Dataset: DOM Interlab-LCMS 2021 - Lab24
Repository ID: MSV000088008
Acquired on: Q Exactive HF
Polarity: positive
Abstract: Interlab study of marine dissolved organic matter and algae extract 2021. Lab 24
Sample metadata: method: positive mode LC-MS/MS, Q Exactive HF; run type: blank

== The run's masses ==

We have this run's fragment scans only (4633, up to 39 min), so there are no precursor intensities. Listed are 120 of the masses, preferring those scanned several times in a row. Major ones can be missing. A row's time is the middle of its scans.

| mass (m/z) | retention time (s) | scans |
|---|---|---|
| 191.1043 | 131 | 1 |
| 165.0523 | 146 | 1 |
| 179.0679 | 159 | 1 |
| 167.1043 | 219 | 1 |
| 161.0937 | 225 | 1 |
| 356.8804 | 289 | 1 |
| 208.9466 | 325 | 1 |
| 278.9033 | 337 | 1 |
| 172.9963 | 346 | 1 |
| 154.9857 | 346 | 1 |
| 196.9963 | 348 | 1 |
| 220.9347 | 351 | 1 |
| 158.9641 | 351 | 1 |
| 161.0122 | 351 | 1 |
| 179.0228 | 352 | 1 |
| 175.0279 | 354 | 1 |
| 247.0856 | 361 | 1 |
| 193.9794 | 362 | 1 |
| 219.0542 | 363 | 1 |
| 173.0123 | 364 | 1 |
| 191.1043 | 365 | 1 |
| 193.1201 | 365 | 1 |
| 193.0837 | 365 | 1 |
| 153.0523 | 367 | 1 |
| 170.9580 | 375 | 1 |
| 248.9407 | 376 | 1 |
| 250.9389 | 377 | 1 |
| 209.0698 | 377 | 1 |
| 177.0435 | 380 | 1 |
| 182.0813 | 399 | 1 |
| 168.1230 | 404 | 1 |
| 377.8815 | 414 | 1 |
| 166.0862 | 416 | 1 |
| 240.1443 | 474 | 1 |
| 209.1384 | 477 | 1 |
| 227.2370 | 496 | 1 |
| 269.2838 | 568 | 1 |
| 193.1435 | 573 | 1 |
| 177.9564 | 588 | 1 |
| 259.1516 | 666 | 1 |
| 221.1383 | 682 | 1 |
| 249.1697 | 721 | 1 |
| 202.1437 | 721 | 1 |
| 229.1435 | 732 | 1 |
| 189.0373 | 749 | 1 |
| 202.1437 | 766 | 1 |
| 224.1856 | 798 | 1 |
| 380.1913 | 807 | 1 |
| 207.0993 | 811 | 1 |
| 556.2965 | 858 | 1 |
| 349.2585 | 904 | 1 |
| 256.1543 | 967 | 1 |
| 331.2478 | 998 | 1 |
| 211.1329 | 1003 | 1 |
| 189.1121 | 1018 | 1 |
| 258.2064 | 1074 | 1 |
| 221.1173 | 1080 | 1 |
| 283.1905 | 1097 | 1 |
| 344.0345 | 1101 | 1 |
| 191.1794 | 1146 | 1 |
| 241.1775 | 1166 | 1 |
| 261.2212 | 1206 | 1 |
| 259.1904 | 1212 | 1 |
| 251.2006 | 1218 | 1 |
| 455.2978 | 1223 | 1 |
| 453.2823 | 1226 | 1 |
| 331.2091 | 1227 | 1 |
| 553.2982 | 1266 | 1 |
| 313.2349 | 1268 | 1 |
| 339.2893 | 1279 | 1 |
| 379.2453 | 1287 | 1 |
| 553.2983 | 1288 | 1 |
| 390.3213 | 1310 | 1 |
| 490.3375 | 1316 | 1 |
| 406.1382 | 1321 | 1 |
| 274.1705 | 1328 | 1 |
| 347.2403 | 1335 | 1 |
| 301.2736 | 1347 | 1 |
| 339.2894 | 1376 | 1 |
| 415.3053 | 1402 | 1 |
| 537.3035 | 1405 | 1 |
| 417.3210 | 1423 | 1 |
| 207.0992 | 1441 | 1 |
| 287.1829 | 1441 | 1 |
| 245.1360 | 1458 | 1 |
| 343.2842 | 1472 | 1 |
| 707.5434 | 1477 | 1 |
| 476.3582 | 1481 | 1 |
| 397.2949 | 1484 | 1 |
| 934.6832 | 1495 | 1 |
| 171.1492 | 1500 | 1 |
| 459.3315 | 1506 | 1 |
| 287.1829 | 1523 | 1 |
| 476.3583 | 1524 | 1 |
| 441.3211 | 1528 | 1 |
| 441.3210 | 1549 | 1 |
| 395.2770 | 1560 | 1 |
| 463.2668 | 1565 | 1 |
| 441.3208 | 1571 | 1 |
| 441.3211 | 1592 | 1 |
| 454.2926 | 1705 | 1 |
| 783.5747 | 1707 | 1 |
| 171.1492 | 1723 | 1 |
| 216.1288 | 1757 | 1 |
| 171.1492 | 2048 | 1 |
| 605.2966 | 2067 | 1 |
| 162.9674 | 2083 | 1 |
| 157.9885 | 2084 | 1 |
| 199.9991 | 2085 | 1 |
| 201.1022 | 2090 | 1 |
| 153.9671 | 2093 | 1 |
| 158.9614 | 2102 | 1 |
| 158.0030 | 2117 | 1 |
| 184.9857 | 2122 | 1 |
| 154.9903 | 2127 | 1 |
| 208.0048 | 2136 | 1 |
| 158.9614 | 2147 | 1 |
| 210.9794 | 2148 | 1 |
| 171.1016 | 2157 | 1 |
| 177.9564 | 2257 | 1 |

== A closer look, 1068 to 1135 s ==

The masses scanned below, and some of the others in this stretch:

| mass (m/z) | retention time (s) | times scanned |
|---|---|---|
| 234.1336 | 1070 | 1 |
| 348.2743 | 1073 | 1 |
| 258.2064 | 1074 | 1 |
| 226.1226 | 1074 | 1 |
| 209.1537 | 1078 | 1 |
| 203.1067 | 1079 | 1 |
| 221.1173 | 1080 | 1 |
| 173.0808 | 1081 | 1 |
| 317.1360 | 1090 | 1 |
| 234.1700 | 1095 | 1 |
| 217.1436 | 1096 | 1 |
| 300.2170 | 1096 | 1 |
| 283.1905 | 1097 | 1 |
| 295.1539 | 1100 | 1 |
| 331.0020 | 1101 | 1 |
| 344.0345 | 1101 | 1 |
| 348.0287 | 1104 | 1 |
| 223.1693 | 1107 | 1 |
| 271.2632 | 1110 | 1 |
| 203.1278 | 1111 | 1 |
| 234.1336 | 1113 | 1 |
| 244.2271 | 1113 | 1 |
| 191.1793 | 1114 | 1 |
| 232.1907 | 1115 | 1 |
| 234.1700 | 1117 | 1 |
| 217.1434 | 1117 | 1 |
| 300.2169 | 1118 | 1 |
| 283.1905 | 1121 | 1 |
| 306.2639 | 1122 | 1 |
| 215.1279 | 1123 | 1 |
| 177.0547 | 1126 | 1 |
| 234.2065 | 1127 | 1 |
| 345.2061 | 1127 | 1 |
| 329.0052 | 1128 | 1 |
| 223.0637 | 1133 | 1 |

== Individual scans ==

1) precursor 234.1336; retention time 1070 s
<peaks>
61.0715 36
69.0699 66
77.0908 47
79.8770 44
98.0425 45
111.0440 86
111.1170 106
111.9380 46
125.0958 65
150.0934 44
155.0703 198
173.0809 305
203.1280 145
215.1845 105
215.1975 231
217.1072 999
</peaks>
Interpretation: Likely Lactone G (AA-DEG), O=C1CCCCC(=O)OCCOCCO1 or a close isomer (C10H16O5, [M+NH4]+). (p = 0.89).
Annotated peaks:
  217.1072 C10H17O5+ loss of NH3
  173.0809 C8H13O4+ loss of C2H7NO
  155.0703 C8H11O3+
  125.0958 C8H13O+
  111.1170 C8H15+
  111.0440 C6H7O2+
  69.0699 C5H9+
Ranked candidates for C10H16O5 [M+NH4]+:
  Lactone G (AA-DEG), O=C1CCCCC(=O)OCCOCCO1 (43%)
  something else (57%)

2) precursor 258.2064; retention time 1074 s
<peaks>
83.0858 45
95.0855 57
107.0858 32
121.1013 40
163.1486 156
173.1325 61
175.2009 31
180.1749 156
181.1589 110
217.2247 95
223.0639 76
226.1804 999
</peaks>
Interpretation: C14H28NO3+; most likely C14H27NO3 as [M+H]+. No structure assigned. (p = 0.93). Class: Fatty Acyls.
Annotated peaks:
  226.1804 C13H24NO2+ loss of CH4O
  181.1589 C12H21O+ loss of C2H7NO2
  180.1749 C12H22N+ loss of C2H6O3
  173.1325 C13H17+
  163.1486 C12H19+
  121.1013 C9H13+
  95.0855 C7H11+
  83.0858 C6H11+
Ranked candidates for C14H27NO3 [M+H]+:
  COC(=O)CCCCCCCCCCCC(N)=O (in silico) (9%)
  14-amino-14-oxotetradecanoic acid, NC(=O)CCCCCCCCCCCCC(=O)O (in silico) (3%)
  something else (88%)

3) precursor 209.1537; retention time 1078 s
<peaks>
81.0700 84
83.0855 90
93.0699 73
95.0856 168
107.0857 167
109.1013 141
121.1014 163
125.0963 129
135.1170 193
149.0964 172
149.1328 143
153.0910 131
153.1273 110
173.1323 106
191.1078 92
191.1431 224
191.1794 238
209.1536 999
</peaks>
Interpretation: Ion formula C13H21O2+; adduct and structure open. (p = 1.00).
Annotated peaks:
  209.1536 C13H21O2+ precursor
  191.1431 C13H19O+ loss of H2O
  173.1323 C13H17+ loss of 2 H2O
  153.1273 C10H17O+ loss of C3H4O
  153.0910 C9H13O2+ loss of C4H8
  149.1328 C11H17+ loss of C2H4O2
  149.0964 C10H13O+ loss of C3H8O
  135.1170 C10H15+ loss of C3H6O2
  125.0963 C8H13O+ loss of C5H8O
  121.1014 C9H13+ loss of C4H8O2
  109.1013 C8H13+
  107.0857 C8H11+
  95.0856 C7H11+
  93.0699 C7H9+
  83.0855 C6H11+
  81.0700 C6H9+

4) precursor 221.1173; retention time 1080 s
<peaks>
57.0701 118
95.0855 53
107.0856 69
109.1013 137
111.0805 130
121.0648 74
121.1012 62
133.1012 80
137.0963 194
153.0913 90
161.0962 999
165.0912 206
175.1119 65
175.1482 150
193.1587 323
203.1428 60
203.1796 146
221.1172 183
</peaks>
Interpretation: C13H17O3+; most likely C13H16O3 as [M+H]+. No structure assigned. (p = 0.74).
Annotated peaks:
  221.1172 C13H17O3+ precursor
  175.1119 C12H15O+ loss of CH2O2
  165.0912 C10H13O2+ loss of C3H4O
  161.0962 C11H13O+ loss of C2H4O2
  153.0913 C9H13O2+ loss of C4H4O
  137.0963 C9H13O+ loss of C4H4O2
  133.1012 C10H13+ loss of C3H4O3
  121.1012 C9H13+
  121.0648 C8H9O+
  111.0805 C7H11O+
  109.1013 C8H13+
  107.0856 C8H11+
  95.0855 C7H11+
  57.0701 C4H9+

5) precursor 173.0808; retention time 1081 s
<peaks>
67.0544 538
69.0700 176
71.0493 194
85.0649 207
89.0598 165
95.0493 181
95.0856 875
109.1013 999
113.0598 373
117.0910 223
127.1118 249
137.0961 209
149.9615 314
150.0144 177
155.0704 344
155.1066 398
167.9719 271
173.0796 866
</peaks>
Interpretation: Ion formula C8H13O4+; adduct and structure open. (p = 0.99).
Annotated peaks:
  173.0796 C8H13O4+ precursor
  155.0704 C8H11O3+ loss of H2O
  117.0910 C6H13O2+ loss of C2O2
  113.0598 C6H9O2+ loss of C2H4O2
  95.0856 C7H11+ loss of CH2O4
  95.0493 C6H7O+ loss of C2H6O3
  89.0598 C4H9O2+ loss of C4H4O2
  85.0649 C5H9O+ loss of C3H4O3
  71.0493 C4H7O+
  69.0700 C5H9+
  67.0544 C5H7+

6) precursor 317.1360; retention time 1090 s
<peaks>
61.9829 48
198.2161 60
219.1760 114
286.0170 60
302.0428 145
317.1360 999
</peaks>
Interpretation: Tentative composition C16H22NaO5+. This ion alone may not settle the call.

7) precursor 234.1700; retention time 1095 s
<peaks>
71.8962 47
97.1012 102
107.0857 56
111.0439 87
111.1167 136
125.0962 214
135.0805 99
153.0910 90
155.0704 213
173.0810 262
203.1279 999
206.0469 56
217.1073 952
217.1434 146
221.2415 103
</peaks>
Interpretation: C11H24NO4+; most likely C11H20O4 as [M+NH4]+. No structure assigned. (p = 0.99).
Annotated peaks:
  217.1434 C11H21O4+ loss of NH3
  203.1279 C10H19O4+ loss of CH5N
  153.0910 C9H13O2+
  135.0805 C9H11O+
  125.0962 C8H13O+
  111.1167 C8H15+
  111.0439 C6H7O2+
  107.0857 C8H11+
  97.1012 C7H13+
Ranked candidates for C11H20O4 [M+NH4]+:
  Dimethyl azelate, COC(=O)CCCCCCCC(=O)OC (6%)
  dimethyl 2-hexylpropanedioate, CCCCCCC(C(=O)OC)C(=O)OC (5%)
  dimethyl 2-(4-methylpentyl)propanedioate, COC(=O)C(CCCC(C)C)C(=O)OC (4%)
  10-Methoxy-10-oxodecanoic acid, COC(=O)CCCCCCCCC(=O)O (3%)
  something else (82%)

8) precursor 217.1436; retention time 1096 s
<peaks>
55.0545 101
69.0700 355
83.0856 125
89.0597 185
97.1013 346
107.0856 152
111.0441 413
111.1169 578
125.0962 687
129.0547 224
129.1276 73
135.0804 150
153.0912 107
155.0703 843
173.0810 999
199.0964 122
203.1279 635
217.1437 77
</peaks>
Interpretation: C11H21O4+; most likely C11H20O4 as [M+H]+. No structure assigned. (p = 0.96).
Annotated peaks:
  217.1437 C11H21O4+ precursor
  203.1279 C10H19O4+ loss of CH2
  173.0810 C8H13O4+ loss of C3H8
  155.0703 C8H11O3+
  153.0912 C9H13O2+
  135.0804 C9H11O+
  129.1276 C8H17O+ loss of C3H4O3
  129.0547 C6H9O3+ loss of C5H12O
  125.0962 C8H13O+ loss of C3H8O3
  111.1169 C8H15+
  111.0441 C6H7O2+
  107.0856 C8H11+
  97.1013 C7H13+
  89.0597 C4H9O2+
  83.0856 C6H11+
  69.0700 C5H9+
  55.0545 C4H7+

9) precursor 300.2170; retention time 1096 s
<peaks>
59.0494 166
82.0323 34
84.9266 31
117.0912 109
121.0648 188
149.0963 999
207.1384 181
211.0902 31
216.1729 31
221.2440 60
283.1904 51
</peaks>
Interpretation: Ion formula C16H30NO4+; adduct and structure open. (p = 1.00).
Annotated peaks:
  283.1904 C16H27O4+ loss of NH3
  207.1384 C13H19O2+
  149.0963 C10H13O+
  121.0648 C8H9O+
  117.0912 C6H13O2+
  59.0494 C3H7O+

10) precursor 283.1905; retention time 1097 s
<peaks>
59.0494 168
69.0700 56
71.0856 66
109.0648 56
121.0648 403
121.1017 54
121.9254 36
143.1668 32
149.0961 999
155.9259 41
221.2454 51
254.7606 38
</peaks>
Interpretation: C16H27O4+; most likely C16H26O4 as [M+H]+. No structure assigned. (p = 0.93).
Annotated peaks:
  149.0961 C10H13O+
  121.1017 C9H13+
  121.0648 C8H9O+
  109.0648 C7H9O+
  71.0856 C5H11+
  69.0700 C5H9+
  59.0494 C3H7O+

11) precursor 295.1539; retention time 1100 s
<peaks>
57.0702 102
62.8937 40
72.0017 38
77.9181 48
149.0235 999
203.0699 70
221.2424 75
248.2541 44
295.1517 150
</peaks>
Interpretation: C16H23O5+; most likely C16H22O5 as [M+H]+. No structure assigned. (p = 0.86). Class: Benzene and substituted derivatives. A better scan would help confirm this.
Annotated peaks:
  295.1517 C16H23O5+ precursor
  149.0235 C8H5O3+
  57.0702 C4H9+

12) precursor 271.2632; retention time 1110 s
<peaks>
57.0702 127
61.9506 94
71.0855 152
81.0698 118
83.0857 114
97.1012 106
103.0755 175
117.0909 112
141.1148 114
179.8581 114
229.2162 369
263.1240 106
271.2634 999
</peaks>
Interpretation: C17H35O2+; most likely C17H34O2 as [M+H]+. No structure assigned. (p = 0.99). Class: Fatty Acyls.
Annotated peaks:
  271.2634 C17H35O2+ precursor
  229.2162 C14H29O2+ loss of C3H6
  117.0909 C6H13O2+
  103.0755 C5H11O2+
  97.1012 C7H13+
  83.0857 C6H11+
  81.0698 C6H9+
  71.0855 C5H11+
  57.0702 C4H9+

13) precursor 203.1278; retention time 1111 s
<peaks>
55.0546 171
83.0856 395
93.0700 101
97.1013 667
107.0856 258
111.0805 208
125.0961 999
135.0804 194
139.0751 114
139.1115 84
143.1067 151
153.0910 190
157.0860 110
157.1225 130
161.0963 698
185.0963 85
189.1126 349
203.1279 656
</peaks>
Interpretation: Ion formula C10H19O4+; adduct and structure open. (p = 1.00).
Annotated peaks:
  203.1279 C10H19O4+ precursor
  189.1126 C9H17O4+ loss of CH2
  157.1225 C9H17O2+ loss of CH2O2
  157.0860 C8H13O3+ loss of C2H6O
  153.0910 C9H13O2+
  143.1067 C8H15O2+ loss of C2H4O2
  139.1115 C9H15O+ loss of CH2O2 + H2O
  139.0751 C8H11O2+
  135.0804 C9H11O+
  125.0961 C8H13O+ loss of C2H6O3
  111.0805 C7H11O+ loss of C3H8O3
  107.0856 C8H11+
  97.1013 C7H13+
  93.0700 C7H9+
  83.0856 C6H11+
  55.0546 C4H7+

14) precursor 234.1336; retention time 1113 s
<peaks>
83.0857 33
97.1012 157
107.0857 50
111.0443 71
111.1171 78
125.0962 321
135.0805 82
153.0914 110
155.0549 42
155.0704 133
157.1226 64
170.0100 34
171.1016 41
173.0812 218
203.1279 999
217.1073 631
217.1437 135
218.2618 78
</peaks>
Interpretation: Ion formula C10H20NO5+; adduct and structure open. (p = 1.00).
Annotated peaks:
  217.1073 C10H17O5+ loss of NH3
  173.0812 C8H13O4+ loss of C2H7NO
  171.1016 C9H15O3+ loss of CH5NO2
  157.1226 C9H17O2+ loss of CH3NO3
  155.0704 C8H11O3+
  153.0914 C9H13O2+
  135.0805 C9H11O+
  125.0962 C8H13O+
  111.1171 C8H15+
  111.0443 C6H7O2+
  107.0857 C8H11+
  97.1012 C7H13+

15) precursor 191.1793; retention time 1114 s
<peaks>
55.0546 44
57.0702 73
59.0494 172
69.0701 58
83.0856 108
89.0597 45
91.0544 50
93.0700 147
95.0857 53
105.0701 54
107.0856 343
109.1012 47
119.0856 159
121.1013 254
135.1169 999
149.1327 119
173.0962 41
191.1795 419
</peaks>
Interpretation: Ion formula C14H23+; adduct and structure open. (p = 1.00).
Annotated peaks:
  191.1795 C14H23+ precursor
  149.1327 C11H17+ loss of C3H6
  135.1169 C10H15+ loss of C4H8
  121.1013 C9H13+ loss of C5H10
  119.0856 C9H11+ loss of C5H12
  109.1012 C8H13+ loss of C6H10
  107.0856 C8H11+ loss of C6H12
  105.0701 C8H9+ loss of C6H14
  95.0857 C7H11+ loss of C7H12
  93.0700 C7H9+ loss of C7H14
  91.0544 C7H7+
  83.0856 C6H11+
  69.0701 C5H9+
  57.0702 C4H9+
  55.0546 C4H7+

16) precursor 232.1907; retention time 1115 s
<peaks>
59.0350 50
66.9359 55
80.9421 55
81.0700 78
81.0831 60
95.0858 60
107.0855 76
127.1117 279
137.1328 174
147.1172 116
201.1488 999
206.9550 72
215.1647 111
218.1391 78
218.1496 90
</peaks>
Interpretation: Ion formula C12H26NO3+; adduct and structure open. (p = 1.00). Class: Fatty Acyls.
Annotated peaks:
  215.1647 C12H23O3+ loss of NH3
  201.1488 C11H21O3+ loss of CH5N
  147.1172 C11H15+
  137.1328 C10H17+
  127.1117 C8H15O+
  107.0855 C8H11+
  95.0858 C7H11+
  81.0700 C6H9+

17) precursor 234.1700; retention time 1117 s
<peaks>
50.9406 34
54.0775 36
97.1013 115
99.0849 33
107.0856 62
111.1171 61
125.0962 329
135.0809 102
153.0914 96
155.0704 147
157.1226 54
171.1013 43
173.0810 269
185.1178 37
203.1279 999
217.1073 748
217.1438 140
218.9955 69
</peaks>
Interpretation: C11H24NO4+; most likely C11H20O4 as [M+NH4]+. No structure assigned. (p = 0.98).
Annotated peaks:
  217.1438 C11H21O4+ loss of NH3
  203.1279 C10H19O4+ loss of CH5N
  171.1013 C9H15O3+
  157.1226 C9H17O2+ loss of C2H7NO2
  153.0914 C9H13O2+
  135.0809 C9H11O+
  125.0962 C8H13O+
  111.1171 C8H15+
  107.0856 C8H11+
  97.1013 C7H13+
Ranked candidates for C11H20O4 [M+NH4]+:
  Dimethyl azelate, COC(=O)CCCCCCCC(=O)OC (6%)
  dimethyl 2-hexylpropanedioate, CCCCCCC(C(=O)OC)C(=O)OC (5%)
  dimethyl 2-(4-methylpentyl)propanedioate, COC(=O)C(CCCC(C)C)C(=O)OC (4%)
  10-Methoxy-10-oxodecanoic acid, COC(=O)CCCCCCCCC(=O)O (3%)
  something else (82%)

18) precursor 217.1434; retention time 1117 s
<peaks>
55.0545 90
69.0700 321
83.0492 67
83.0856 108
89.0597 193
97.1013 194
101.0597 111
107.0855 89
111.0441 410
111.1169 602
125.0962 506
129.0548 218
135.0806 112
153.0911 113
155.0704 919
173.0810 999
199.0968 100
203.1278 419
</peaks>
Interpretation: C11H21O4+; most likely C11H20O4 as [M+H]+. No structure assigned. (p = 0.96).
Annotated peaks:
  203.1278 C10H19O4+ loss of CH2
  173.0810 C8H13O4+ loss of C3H8
  155.0704 C8H11O3+
  153.0911 C9H13O2+
  135.0806 C9H11O+
  129.0548 C6H9O3+ loss of C5H12O
  125.0962 C8H13O+ loss of C3H8O3
  111.1169 C8H15+
  111.0441 C6H7O2+
  107.0855 C8H11+
  101.0597 C5H9O2+
  97.1013 C7H13+
  89.0597 C4H9O2+
  83.0856 C6H11+
  83.0492 C5H7O+
  69.0700 C5H9+
  55.0545 C4H7+

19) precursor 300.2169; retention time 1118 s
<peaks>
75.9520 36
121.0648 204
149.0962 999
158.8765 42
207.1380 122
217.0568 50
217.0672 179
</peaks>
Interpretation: C16H30NO4+; most likely C16H26O4 as [M+NH4]+. No structure assigned. (p = 0.97).
Annotated peaks:
  207.1380 C13H19O2+
  149.0962 C10H13O+
  121.0648 C8H9O+

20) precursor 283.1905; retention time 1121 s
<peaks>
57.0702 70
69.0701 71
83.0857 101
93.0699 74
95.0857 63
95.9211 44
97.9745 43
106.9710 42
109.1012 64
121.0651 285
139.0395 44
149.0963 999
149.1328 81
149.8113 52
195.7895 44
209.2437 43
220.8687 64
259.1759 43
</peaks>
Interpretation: Comes out with scan 19, and the two masses fit one molecule, C16H26O4, as [M+NH4]+ there and [M+H]+ here. The ion is then C16H27O4+.
Annotated peaks:
  149.1328 C11H17+
  149.0963 C10H13O+
  139.0395 C7H7O3+
  121.0651 C8H9O+
  109.1012 C8H13+
  95.0857 C7H11+
  93.0699 C7H9+
  83.0857 C6H11+
  69.0701 C5H9+
  57.0702 C4H9+

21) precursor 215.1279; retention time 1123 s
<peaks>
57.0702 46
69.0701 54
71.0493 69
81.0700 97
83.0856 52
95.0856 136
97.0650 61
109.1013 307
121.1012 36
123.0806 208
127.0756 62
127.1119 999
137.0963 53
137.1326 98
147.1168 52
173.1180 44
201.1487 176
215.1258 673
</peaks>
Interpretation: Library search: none. Tentative formulas, best first: C11H19O4+, score 0.80. If C11H19O4+: peaks explained: 173.1180 C9H17O3+, 137.1326 C10H17+, 137.0963 C9H13O+, 127.1119 C8H15O+, 127.0756 C7H11O2+, 123.0806 C8H11O+, 109.1013 C8H13+, 97.0650 C6H9O+, 95.0856 C7H11+, 83.0856 C6H11+, 81.0700 C6H9+, 71.0493 C4H7O+, 69.0701 C5H9+, 57.0702 C4H9+.

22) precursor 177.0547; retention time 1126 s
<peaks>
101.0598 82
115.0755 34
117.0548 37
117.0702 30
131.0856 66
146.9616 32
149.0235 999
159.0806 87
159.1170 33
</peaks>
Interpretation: [M+H-H2O]+ of C10H10O4; a weak lead is Monoethyl phthalate, CCOC(=O)c1ccccc1C(=O)O or something close to it. (p = 0.61).
Annotated peaks:
  149.0235 C8H5O3+ loss of C2H4
Ranked candidates for C10H10O4 [M+H-H2O]+:
  Monoethyl phthalate, CCOC(=O)c1ccccc1C(=O)O (27%)
  something else (73%)

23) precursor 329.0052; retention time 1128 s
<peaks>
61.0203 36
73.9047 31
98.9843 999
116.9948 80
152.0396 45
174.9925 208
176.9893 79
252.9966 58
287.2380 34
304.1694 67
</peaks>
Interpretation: Tentative composition C9H19Cl3O4P+. What was isolated is the M+2 isotope of that ion. (p = 0.64)

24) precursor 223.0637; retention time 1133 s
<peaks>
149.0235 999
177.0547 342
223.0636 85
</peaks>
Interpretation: Likely calcium adduct ion: CaC10H15O3+. (p = 0.57)

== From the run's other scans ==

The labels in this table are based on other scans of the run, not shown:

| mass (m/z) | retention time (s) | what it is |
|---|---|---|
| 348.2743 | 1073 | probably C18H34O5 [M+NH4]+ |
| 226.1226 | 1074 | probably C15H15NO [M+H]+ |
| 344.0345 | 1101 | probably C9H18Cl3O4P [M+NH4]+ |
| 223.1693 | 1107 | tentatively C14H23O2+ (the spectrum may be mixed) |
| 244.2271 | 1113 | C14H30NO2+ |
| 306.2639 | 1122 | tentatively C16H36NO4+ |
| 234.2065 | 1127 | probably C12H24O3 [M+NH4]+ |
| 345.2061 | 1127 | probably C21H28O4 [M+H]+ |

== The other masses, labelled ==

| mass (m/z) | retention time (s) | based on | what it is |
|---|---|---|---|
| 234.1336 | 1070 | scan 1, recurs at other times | likely Lactone G (AA-DEG) or an isomer, C10H16O5 [M+NH4]+, usually a lab contaminant (perhaps background, or a peak's tail) |
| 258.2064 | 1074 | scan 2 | probably C14H27NO3 [M+H]+ |
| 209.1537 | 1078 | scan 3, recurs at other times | C13H21O2+ (perhaps background, or a peak's tail) |
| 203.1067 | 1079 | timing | probably [M+H-H2O]+ of the molecule that gives 221.1173 (C13H16O3) |
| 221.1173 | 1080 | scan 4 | probably C13H16O3 [M+H]+ |
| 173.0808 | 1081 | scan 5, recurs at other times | C8H13O4+ (perhaps background, or a peak's tail) |
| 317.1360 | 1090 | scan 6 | tentatively C16H22NaO5+ |
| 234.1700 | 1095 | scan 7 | probably C11H20O4 [M+NH4]+ |
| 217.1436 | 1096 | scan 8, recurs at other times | probably C11H20O4 [M+H]+ (perhaps background, or a peak's tail) |
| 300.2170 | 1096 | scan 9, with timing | probably [M+NH4]+ of the molecule that gives 283.1905 (C16H26O4) |
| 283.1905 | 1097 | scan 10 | probably C16H26O4 [M+H]+ |
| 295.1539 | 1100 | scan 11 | probably C16H22O5 [M+H]+ |
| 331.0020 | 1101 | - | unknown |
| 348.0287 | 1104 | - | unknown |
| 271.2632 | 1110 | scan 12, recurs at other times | probably C17H34O2 [M+H]+ (perhaps background, or a peak's tail) |
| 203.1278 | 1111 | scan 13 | C10H19O4+ |
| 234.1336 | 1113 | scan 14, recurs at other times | C10H20NO5+ (perhaps background, or a peak's tail) |
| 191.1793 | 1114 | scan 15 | C14H23+ |
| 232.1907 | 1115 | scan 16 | C12H26NO3+ |
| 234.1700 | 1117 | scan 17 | probably C11H20O4 [M+NH4]+ |
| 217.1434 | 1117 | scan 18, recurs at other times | probably C11H20O4 [M+H]+ (perhaps background, or a peak's tail) |
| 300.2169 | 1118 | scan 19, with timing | probably [M+NH4]+ of the molecule that gives 283.1905 (C16H26O4) |
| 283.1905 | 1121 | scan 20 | probably C16H26O4 [M+H]+ |
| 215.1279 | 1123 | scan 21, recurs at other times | unknown (perhaps background, or a peak's tail) |
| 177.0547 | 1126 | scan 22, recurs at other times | tentatively Monoethyl phthalate or an isomer, C10H10O4 [M+H-H2O]+, usually a lab contaminant (perhaps background, or a peak's tail) |
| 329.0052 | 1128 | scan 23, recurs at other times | perhaps an isotope peak of C9H19Cl3O4P+ (perhaps background, or a peak's tail) |
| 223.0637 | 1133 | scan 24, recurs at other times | probably a calcium adduct ion (perhaps background, or a peak's tail) |

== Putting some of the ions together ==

- At 1080 s, 2 masses probably come from one molecule, C13H16O3: 221.1173 [M+H]+ and 203.1067 [M+H-H2O]+.
- At 1097 s, 2 masses probably come from one molecule, C16H26O4: 283.1905 [M+H]+ and 300.2170 [M+NH4]+.
- At 1121 s, 2 masses probably come from one molecule, C16H26O4: 283.1905 [M+H]+ and 300.2169 [M+NH4]+.